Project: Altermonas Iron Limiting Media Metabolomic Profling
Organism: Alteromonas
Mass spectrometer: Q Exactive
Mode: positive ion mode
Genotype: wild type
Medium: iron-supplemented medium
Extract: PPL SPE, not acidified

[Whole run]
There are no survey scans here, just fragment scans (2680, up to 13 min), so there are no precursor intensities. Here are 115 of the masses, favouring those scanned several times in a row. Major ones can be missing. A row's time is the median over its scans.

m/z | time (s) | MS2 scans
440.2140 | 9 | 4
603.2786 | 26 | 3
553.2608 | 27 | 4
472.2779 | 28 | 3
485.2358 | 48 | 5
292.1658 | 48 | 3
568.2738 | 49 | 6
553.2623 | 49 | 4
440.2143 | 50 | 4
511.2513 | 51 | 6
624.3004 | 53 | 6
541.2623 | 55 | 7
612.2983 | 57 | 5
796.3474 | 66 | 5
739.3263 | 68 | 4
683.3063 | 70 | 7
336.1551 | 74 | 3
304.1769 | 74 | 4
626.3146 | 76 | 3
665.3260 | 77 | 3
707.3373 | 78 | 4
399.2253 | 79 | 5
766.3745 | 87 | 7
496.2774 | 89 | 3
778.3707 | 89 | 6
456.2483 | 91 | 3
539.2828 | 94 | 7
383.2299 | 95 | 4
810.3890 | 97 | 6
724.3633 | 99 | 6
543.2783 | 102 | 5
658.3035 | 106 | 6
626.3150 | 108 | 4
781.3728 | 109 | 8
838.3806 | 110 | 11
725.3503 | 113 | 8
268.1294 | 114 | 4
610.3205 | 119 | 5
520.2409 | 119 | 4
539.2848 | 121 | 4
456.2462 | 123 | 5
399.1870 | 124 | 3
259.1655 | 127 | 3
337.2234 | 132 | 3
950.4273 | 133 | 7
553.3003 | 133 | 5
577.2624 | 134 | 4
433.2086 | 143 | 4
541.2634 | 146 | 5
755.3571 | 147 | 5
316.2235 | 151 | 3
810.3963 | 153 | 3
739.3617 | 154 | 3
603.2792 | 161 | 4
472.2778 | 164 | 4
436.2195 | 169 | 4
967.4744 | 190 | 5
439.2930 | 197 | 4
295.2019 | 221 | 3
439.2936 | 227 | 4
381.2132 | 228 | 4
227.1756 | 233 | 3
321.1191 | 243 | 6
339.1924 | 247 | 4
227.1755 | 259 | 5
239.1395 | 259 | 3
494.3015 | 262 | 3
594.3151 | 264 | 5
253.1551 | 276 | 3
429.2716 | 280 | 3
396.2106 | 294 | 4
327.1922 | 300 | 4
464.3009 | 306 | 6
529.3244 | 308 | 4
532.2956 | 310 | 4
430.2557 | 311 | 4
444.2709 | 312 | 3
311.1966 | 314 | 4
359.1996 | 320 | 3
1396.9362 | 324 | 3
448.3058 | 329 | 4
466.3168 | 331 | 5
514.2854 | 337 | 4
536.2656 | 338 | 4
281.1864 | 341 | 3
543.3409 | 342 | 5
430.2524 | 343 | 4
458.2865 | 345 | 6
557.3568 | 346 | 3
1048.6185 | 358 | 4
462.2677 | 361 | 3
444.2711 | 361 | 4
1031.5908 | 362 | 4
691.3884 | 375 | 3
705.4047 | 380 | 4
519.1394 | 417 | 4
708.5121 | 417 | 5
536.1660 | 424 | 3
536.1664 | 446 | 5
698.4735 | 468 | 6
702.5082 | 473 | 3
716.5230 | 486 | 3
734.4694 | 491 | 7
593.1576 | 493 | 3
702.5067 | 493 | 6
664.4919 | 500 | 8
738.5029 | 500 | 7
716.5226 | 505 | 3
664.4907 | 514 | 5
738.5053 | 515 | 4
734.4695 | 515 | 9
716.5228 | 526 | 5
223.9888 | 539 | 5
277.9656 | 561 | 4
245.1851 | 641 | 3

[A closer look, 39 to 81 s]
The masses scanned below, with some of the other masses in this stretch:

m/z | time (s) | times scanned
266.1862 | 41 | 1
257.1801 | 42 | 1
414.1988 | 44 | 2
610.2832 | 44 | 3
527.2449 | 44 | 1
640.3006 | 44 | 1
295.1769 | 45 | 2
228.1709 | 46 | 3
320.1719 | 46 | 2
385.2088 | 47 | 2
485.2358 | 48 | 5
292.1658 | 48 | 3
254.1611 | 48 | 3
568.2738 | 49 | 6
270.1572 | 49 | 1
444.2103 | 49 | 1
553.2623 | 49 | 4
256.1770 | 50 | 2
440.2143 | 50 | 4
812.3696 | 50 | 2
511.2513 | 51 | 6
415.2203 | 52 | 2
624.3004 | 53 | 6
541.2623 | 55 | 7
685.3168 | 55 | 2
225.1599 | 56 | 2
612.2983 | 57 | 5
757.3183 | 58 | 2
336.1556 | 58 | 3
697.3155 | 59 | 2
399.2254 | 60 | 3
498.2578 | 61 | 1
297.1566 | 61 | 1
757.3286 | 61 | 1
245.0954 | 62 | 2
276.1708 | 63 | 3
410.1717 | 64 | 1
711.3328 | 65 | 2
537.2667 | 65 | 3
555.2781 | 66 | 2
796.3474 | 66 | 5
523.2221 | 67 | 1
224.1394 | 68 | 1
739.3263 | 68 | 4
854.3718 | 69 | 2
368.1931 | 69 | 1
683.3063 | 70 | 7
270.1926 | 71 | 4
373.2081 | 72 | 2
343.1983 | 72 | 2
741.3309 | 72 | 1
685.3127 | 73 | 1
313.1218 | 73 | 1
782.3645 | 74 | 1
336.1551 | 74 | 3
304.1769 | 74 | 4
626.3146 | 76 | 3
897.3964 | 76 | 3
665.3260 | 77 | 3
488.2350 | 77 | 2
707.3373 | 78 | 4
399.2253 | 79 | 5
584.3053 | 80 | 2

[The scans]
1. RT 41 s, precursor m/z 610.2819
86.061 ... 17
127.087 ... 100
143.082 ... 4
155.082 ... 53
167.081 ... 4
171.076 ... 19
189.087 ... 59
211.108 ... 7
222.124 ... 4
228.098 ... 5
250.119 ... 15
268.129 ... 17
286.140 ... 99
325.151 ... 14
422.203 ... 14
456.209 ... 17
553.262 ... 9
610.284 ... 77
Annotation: Fragment formulas: 286.140 C12H20N3O5+, 189.087 C7H13N2O4+, 127.087 C6H11N2O+. Tentatively NCC(=O)N1CCCC1C(=O)N1CC(O)CC1C(=O)NCC(=O)N1CCCC1C(=O)N1CC(O)CC1C(=O)NCC(=O)O or a related isomer (C26H39N7O10, [M+H]+). Confidence 0.62.

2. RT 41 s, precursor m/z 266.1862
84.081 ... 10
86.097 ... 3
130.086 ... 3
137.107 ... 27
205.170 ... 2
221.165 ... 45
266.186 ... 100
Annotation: Precursor loses CH3NO to 221.165. Tentative formulas, best first: C14H24N3O2+ 0.81. If right, neutral C14H23N3O2, [M+H]+. Assuming C14H24N3O2+: fragment formulas: 221.165 C13H21N2O+, 137.107 C8H13N2+. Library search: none.

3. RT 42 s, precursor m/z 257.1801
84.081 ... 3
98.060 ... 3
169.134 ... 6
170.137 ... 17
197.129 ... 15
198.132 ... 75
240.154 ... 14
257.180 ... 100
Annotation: Precursor loses NH3 to 240.154. Tentative composition C11H22N5O2+. What was isolated is the M+1 isotope of that ion.

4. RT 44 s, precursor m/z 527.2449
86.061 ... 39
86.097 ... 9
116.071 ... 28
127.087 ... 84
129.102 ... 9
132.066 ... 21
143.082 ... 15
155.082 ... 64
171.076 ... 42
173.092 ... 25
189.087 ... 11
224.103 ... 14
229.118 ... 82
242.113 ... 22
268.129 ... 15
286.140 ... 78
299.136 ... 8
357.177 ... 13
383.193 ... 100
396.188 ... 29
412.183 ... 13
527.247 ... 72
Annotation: Tentative composition C22H35N6O9+. This scan alone may not settle the call. Confidence 0.55.

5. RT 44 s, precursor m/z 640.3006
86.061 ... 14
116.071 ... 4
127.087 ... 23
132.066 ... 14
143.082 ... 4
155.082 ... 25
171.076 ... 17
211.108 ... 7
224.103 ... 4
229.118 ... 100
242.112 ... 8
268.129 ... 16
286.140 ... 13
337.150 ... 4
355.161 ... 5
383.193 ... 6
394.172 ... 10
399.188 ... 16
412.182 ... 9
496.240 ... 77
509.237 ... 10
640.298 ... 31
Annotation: Low-mass fragments fit 171.076 C7H11N2O3+, 155.082 C7H11N2O2+, 132.066 C5H10NO3+, 127.087 C6H11N2O+, 86.061 C4H8NO+. Formula: undetermined. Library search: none.

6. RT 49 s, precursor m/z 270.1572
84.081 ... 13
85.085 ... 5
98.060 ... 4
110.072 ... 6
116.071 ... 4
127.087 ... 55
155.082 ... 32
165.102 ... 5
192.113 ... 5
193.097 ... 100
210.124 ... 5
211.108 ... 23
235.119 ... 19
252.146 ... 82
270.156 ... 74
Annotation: Precursor loses H2O to 252.146, H2O + NH3 to 235.119. Fragments: 252.146 C11H18N5O2+, 193.097 C10H13N2O2+. C11H20N5O3+; most likely C11H19N5O3 as [M+H]+. No structure assigned. Confidence 0.88.
Possible structures for C11H19N5O3 [M+H]+ (probability): N=C(N)NCCCC1NC(=O)C2(O)CCCN2C1=O (in silico), p=0.16; N=C(N)NCCCC1(O)NC(=O)C2CCCN2C1=O (in silico), p=0.03; other, p=0.81

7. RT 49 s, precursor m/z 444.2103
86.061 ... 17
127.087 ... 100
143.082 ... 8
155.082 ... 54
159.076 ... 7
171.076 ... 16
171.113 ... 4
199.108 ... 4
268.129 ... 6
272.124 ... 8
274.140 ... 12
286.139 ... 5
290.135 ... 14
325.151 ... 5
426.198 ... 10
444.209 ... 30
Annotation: Fragments: 290.135 C11H20N3O6+, 274.140 C11H20N3O5+, 171.076 C7H11N2O3+, 155.082 C7H11N2O2+, 127.087 C6H11N2O+, 86.061 C4H8NO+. C18H30N5O8+; most likely C18H29N5O8 as [M+H]+. No structure assigned. Confidence 0.78.

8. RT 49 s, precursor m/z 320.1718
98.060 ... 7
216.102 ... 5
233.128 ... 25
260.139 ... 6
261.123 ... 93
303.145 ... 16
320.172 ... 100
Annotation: Precursor loses NH3 to 303.145. Assigned ions: 303.145 C15H19N4O3+, 261.123 C14H17N2O3+, 260.139 C14H18N3O2+, 233.128 C13H17N2O2+, 216.102 C13H14NO2+, 98.060 C5H8NO+. Likely N=C(N)NCCCC1NC(=O)C(Cc2ccc(O)cc2)NC1=O or a close isomer (C15H21N5O3, [M+H]+). Confidence 0.72. Class: Carboxylic acids and derivatives.

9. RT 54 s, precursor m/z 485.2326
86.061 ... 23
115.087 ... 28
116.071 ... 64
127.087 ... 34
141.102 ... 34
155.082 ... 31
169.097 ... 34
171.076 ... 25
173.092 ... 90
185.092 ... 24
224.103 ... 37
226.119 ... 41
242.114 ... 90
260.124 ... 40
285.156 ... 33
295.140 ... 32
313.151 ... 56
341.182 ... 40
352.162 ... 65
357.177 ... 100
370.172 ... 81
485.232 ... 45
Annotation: Low-mass fragments fit 173.092 C7H13N2O3+, 169.097 C8H13N2O2+, 141.102 C7H13N2O+, 127.087 C6H11N2O+, 116.071 C5H10NO2+. Formula: undetermined. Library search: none.

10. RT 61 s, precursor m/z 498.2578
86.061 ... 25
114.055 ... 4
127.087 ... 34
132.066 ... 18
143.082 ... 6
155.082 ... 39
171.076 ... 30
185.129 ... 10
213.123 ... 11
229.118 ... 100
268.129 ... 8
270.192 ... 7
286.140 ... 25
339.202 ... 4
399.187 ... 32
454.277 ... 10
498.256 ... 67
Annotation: Peaks explained: 399.187 C17H27N4O7+, 286.140 C12H20N3O5+, 229.118 C10H17N2O4+, 171.076 C7H11N2O3+, 155.082 C7H11N2O2+, 127.087 C6H11N2O+. C22H36N5O8+; most likely C22H35N5O8 as [M+H]+. No structure assigned. Confidence 0.99.

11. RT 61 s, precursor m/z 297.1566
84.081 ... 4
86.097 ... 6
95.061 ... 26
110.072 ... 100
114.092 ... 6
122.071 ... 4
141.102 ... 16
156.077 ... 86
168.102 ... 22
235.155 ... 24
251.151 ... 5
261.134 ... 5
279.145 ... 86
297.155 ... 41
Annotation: Fragment formulas: 279.145 C13H19N4O3+, 156.077 C6H10N3O2+, 110.072 C5H8N3+, 95.061 C5H7N2+. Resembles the [M+H]+ spectrum of a known compound (CCCCC(=O)NC(Cc1c[nH]cn1)C(=O)O, m/z 240.1343); the precursor differs by +C2H3NO. (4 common, 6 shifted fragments) Ion C13H21N4O4+, neutral C13H20N4O4. Treat the relationship as a lead only.

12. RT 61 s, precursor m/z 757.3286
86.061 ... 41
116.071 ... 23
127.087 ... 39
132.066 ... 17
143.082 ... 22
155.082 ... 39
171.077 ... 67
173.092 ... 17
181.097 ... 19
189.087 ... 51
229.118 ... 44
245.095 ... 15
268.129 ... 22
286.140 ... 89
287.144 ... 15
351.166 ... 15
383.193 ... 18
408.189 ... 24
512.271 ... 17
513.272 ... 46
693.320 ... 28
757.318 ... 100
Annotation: Low-mass fragments fit 171.077 C7H11N2O3+, 155.082 C7H11N2O2+, 127.087 C6H11N2O+, 116.071 C5H10NO2+, 86.061 C4H8NO+. Formula: undetermined. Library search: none.

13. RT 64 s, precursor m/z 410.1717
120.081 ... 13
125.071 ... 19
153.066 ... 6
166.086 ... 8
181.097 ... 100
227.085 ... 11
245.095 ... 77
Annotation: Tentative formulas, best first: C22H24N3O5+ 0.84. If right, neutral C22H23N3O5, [M+H]+. Assuming C22H24N3O5+: peaks explained: 181.097 C9H13N2O2+, 125.071 C6H9N2O+, 120.081 C8H10N+. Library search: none.

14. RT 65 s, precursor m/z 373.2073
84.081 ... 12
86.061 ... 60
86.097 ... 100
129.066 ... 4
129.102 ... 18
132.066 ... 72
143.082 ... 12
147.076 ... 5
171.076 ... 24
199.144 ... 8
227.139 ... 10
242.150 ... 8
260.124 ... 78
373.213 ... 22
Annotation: Tentative composition C16H29N4O6+. This scan alone may not settle the call. Confidence 0.60.

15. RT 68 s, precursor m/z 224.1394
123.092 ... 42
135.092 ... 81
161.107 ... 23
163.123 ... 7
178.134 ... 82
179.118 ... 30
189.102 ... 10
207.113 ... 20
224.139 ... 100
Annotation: Assigned product ions: 207.113 C11H15N2O2+, 179.118 C10H15N2O+, 178.134 C10H16N3+, 161.107 C10H13N2+, 135.092 C8H11N2+, 123.092 C7H11N2+. C11H18N3O2+; most likely C11H17N3O2 as [M+H]+. No structure assigned. Confidence 0.93.

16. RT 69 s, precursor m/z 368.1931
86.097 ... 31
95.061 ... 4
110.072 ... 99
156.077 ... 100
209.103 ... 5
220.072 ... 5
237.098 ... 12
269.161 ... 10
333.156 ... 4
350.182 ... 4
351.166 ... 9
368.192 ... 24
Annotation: Fragments: 351.166 C16H23N4O5+, 269.161 C12H21N4O3+, 237.098 C10H13N4O3+, 156.077 C6H10N3O2+, 110.072 C5H8N3+, 86.097 C5H12N+. C16H26N5O5+; most likely C16H25N5O5 as [M+H]+. No structure assigned. Confidence 0.81.

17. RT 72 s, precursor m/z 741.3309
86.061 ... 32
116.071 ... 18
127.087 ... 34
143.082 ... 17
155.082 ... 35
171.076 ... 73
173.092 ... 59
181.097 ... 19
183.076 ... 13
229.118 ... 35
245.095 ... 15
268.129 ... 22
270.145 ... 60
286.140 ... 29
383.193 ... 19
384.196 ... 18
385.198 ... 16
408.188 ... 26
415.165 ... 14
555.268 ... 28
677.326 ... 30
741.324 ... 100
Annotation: Low-mass fragments fit 173.092 C7H13N2O3+, 171.076 C7H11N2O3+, 155.082 C7H11N2O2+, 127.087 C6H11N2O+, 86.061 C4H8NO+. Formula: undetermined. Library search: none.

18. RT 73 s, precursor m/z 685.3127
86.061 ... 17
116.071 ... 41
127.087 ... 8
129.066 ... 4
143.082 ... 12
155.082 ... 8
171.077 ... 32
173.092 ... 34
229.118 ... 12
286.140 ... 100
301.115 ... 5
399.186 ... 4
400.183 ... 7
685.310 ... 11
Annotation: Tentative composition C28H45N8O12+. This scan alone may not settle the call. Confidence 0.74.

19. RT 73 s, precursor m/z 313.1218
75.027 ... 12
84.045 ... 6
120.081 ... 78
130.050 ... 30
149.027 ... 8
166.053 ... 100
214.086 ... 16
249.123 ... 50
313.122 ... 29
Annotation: Tentatively CS(=O)CCC(NC(=O)C(N)Cc1ccccc1)C(=O)O or a related isomer (C14H20N2O4S, [M+H]+). Confidence 0.68.

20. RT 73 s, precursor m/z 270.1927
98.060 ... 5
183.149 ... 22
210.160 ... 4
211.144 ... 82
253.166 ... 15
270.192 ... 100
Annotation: Precursor loses NH3 to 253.166. Assigned ions: 253.166 C12H21N4O2+, 211.144 C11H19N2O2+, 210.160 C11H20N3O+, 183.149 C10H19N2O+, 98.060 C5H8NO+. Tentatively cyclo(L-Leu-Arg), CC(C)CC1NC(=O)C(CCCNC(=N)N)NC1=O or a related isomer (C12H23N5O2, [M+H]+). Confidence 0.51.
Possible structures for C12H23N5O2 [M+H]+ (probability): cyclo(L-Leu-Arg), CC(C)CC1NC(=O)C(CCCNC(=N)N)NC1=O, p=0.36; CCC(C)C1NC(=O)C(CCCNC(=N)N)NC1=O (in silico), p=0.08; other, p=0.56

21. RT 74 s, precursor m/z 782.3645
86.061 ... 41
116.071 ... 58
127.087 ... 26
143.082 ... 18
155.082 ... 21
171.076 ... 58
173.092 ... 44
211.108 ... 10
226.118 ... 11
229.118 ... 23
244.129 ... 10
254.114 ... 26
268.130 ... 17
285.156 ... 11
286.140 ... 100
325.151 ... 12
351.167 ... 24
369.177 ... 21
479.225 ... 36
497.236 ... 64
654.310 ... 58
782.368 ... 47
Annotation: Low-mass fragments fit 173.092 C7H13N2O3+, 171.076 C7H11N2O3+, 127.087 C6H11N2O+, 116.071 C5H10NO2+, 86.061 C4H8NO+. Formula: undetermined. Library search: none.

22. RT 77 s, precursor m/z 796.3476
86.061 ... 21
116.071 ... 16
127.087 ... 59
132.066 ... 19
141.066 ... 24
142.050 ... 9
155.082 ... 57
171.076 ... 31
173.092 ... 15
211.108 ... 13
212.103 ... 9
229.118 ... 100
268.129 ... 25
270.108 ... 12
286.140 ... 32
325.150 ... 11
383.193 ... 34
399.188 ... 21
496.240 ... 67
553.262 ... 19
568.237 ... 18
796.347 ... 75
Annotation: Low-mass fragments fit 171.076 C7H11N2O3+, 155.082 C7H11N2O2+, 141.066 C6H9N2O2+, 127.087 C6H11N2O+, 86.061 C4H8NO+. Formula: undetermined. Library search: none.

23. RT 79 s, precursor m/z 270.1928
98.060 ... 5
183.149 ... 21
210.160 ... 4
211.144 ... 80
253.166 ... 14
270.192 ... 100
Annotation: Precursor loses NH3 to 253.166. Tentatively cyclo(L-Leu-Arg), CC(C)CC1NC(=O)C(CCCNC(=N)N)NC1=O or a related isomer (C12H23N5O2, [M+H]+). Confidence 0.51.
Possible structures for C12H23N5O2 [M+H]+ (probability): cyclo(L-Leu-Arg), CC(C)CC1NC(=O)C(CCCNC(=N)N)NC1=O, p=0.36; CCC(C)C1NC(=O)C(CCCNC(=N)N)NC1=O (in silico), p=0.08; other, p=0.56

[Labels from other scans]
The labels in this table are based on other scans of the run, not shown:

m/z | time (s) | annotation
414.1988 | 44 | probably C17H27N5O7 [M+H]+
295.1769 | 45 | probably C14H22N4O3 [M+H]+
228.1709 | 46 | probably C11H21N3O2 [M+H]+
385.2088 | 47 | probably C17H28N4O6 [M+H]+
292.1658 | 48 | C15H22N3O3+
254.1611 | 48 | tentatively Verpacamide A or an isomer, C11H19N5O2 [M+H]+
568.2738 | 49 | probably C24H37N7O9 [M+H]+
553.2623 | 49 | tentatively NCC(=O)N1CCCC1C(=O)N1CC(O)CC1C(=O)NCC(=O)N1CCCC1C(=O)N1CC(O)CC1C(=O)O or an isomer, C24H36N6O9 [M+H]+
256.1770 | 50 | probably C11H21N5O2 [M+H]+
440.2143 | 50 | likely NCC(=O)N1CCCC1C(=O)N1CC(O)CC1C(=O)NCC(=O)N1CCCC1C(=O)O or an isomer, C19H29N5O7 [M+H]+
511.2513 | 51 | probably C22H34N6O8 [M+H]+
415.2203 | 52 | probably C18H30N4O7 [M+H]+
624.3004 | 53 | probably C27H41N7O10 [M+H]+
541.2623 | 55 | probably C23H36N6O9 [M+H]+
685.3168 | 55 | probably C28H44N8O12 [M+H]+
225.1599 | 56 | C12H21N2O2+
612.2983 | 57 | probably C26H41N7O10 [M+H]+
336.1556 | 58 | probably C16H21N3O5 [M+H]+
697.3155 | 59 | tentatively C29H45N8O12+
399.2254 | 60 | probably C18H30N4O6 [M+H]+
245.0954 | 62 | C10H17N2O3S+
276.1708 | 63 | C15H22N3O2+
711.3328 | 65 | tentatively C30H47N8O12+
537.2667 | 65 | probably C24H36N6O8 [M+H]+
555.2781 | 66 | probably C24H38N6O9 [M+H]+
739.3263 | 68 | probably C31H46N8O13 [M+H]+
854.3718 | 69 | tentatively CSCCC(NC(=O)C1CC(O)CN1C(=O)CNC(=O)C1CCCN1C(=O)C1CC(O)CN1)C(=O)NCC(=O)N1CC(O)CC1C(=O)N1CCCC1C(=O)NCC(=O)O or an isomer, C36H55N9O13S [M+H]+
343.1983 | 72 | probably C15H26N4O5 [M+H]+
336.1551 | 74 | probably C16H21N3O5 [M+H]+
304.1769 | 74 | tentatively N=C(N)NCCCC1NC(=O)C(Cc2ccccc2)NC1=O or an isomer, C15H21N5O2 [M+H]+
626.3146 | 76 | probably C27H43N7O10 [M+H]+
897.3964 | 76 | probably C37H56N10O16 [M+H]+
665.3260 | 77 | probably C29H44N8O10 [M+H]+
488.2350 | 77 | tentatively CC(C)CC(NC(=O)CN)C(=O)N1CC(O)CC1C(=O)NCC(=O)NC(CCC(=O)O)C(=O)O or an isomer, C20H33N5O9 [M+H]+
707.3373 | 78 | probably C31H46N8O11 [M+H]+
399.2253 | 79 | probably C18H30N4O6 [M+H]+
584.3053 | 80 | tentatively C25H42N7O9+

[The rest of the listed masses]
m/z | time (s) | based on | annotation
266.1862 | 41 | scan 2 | no label
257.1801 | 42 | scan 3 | perhaps an isotope peak of C11H22N5O2+
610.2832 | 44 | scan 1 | tentatively NCC(=O)N1CCCC1C(=O)N1CC(O)CC1C(=O)NCC(=O)N1CCCC1C(=O)N1CC(O)CC1C(=O)NCC(=O)O or an isomer, C26H39N7O10 [M+H]+
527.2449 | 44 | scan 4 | tentatively C22H35N6O9+
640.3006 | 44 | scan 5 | no label
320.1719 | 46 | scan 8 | likely N=C(N)NCCCC1NC(=O)C(Cc2ccc(O)cc2)NC1=O or an isomer, C15H21N5O3 [M+H]+
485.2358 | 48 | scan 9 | no label
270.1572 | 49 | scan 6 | probably C11H19N5O3 [M+H]+
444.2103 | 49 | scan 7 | probably C18H29N5O8 [M+H]+
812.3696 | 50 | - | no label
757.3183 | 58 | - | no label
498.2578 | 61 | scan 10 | probably C22H35N5O8 [M+H]+
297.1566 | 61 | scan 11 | probably C13H20N4O4 [M+H]+
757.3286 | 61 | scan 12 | no label
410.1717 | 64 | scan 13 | no label
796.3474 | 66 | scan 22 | no label
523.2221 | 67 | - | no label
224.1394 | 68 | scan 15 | probably C11H17N3O2 [M+H]+
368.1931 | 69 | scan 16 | probably C16H25N5O5 [M+H]+
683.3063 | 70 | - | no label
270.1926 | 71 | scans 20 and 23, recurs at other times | tentatively cyclo(L-Leu-Arg) or an isomer, C12H23N5O2 [M+H]+ (perhaps background, or a peak's tail)
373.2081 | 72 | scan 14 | tentatively C16H29N4O6+
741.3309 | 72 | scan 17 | no label
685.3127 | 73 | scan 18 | tentatively C28H45N8O12+
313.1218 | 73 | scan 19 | tentatively CS(=O)CCC(NC(=O)C(N)Cc1ccccc1)C(=O)O or an isomer, C14H20N2O4S [M+H]+
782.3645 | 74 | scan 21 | no label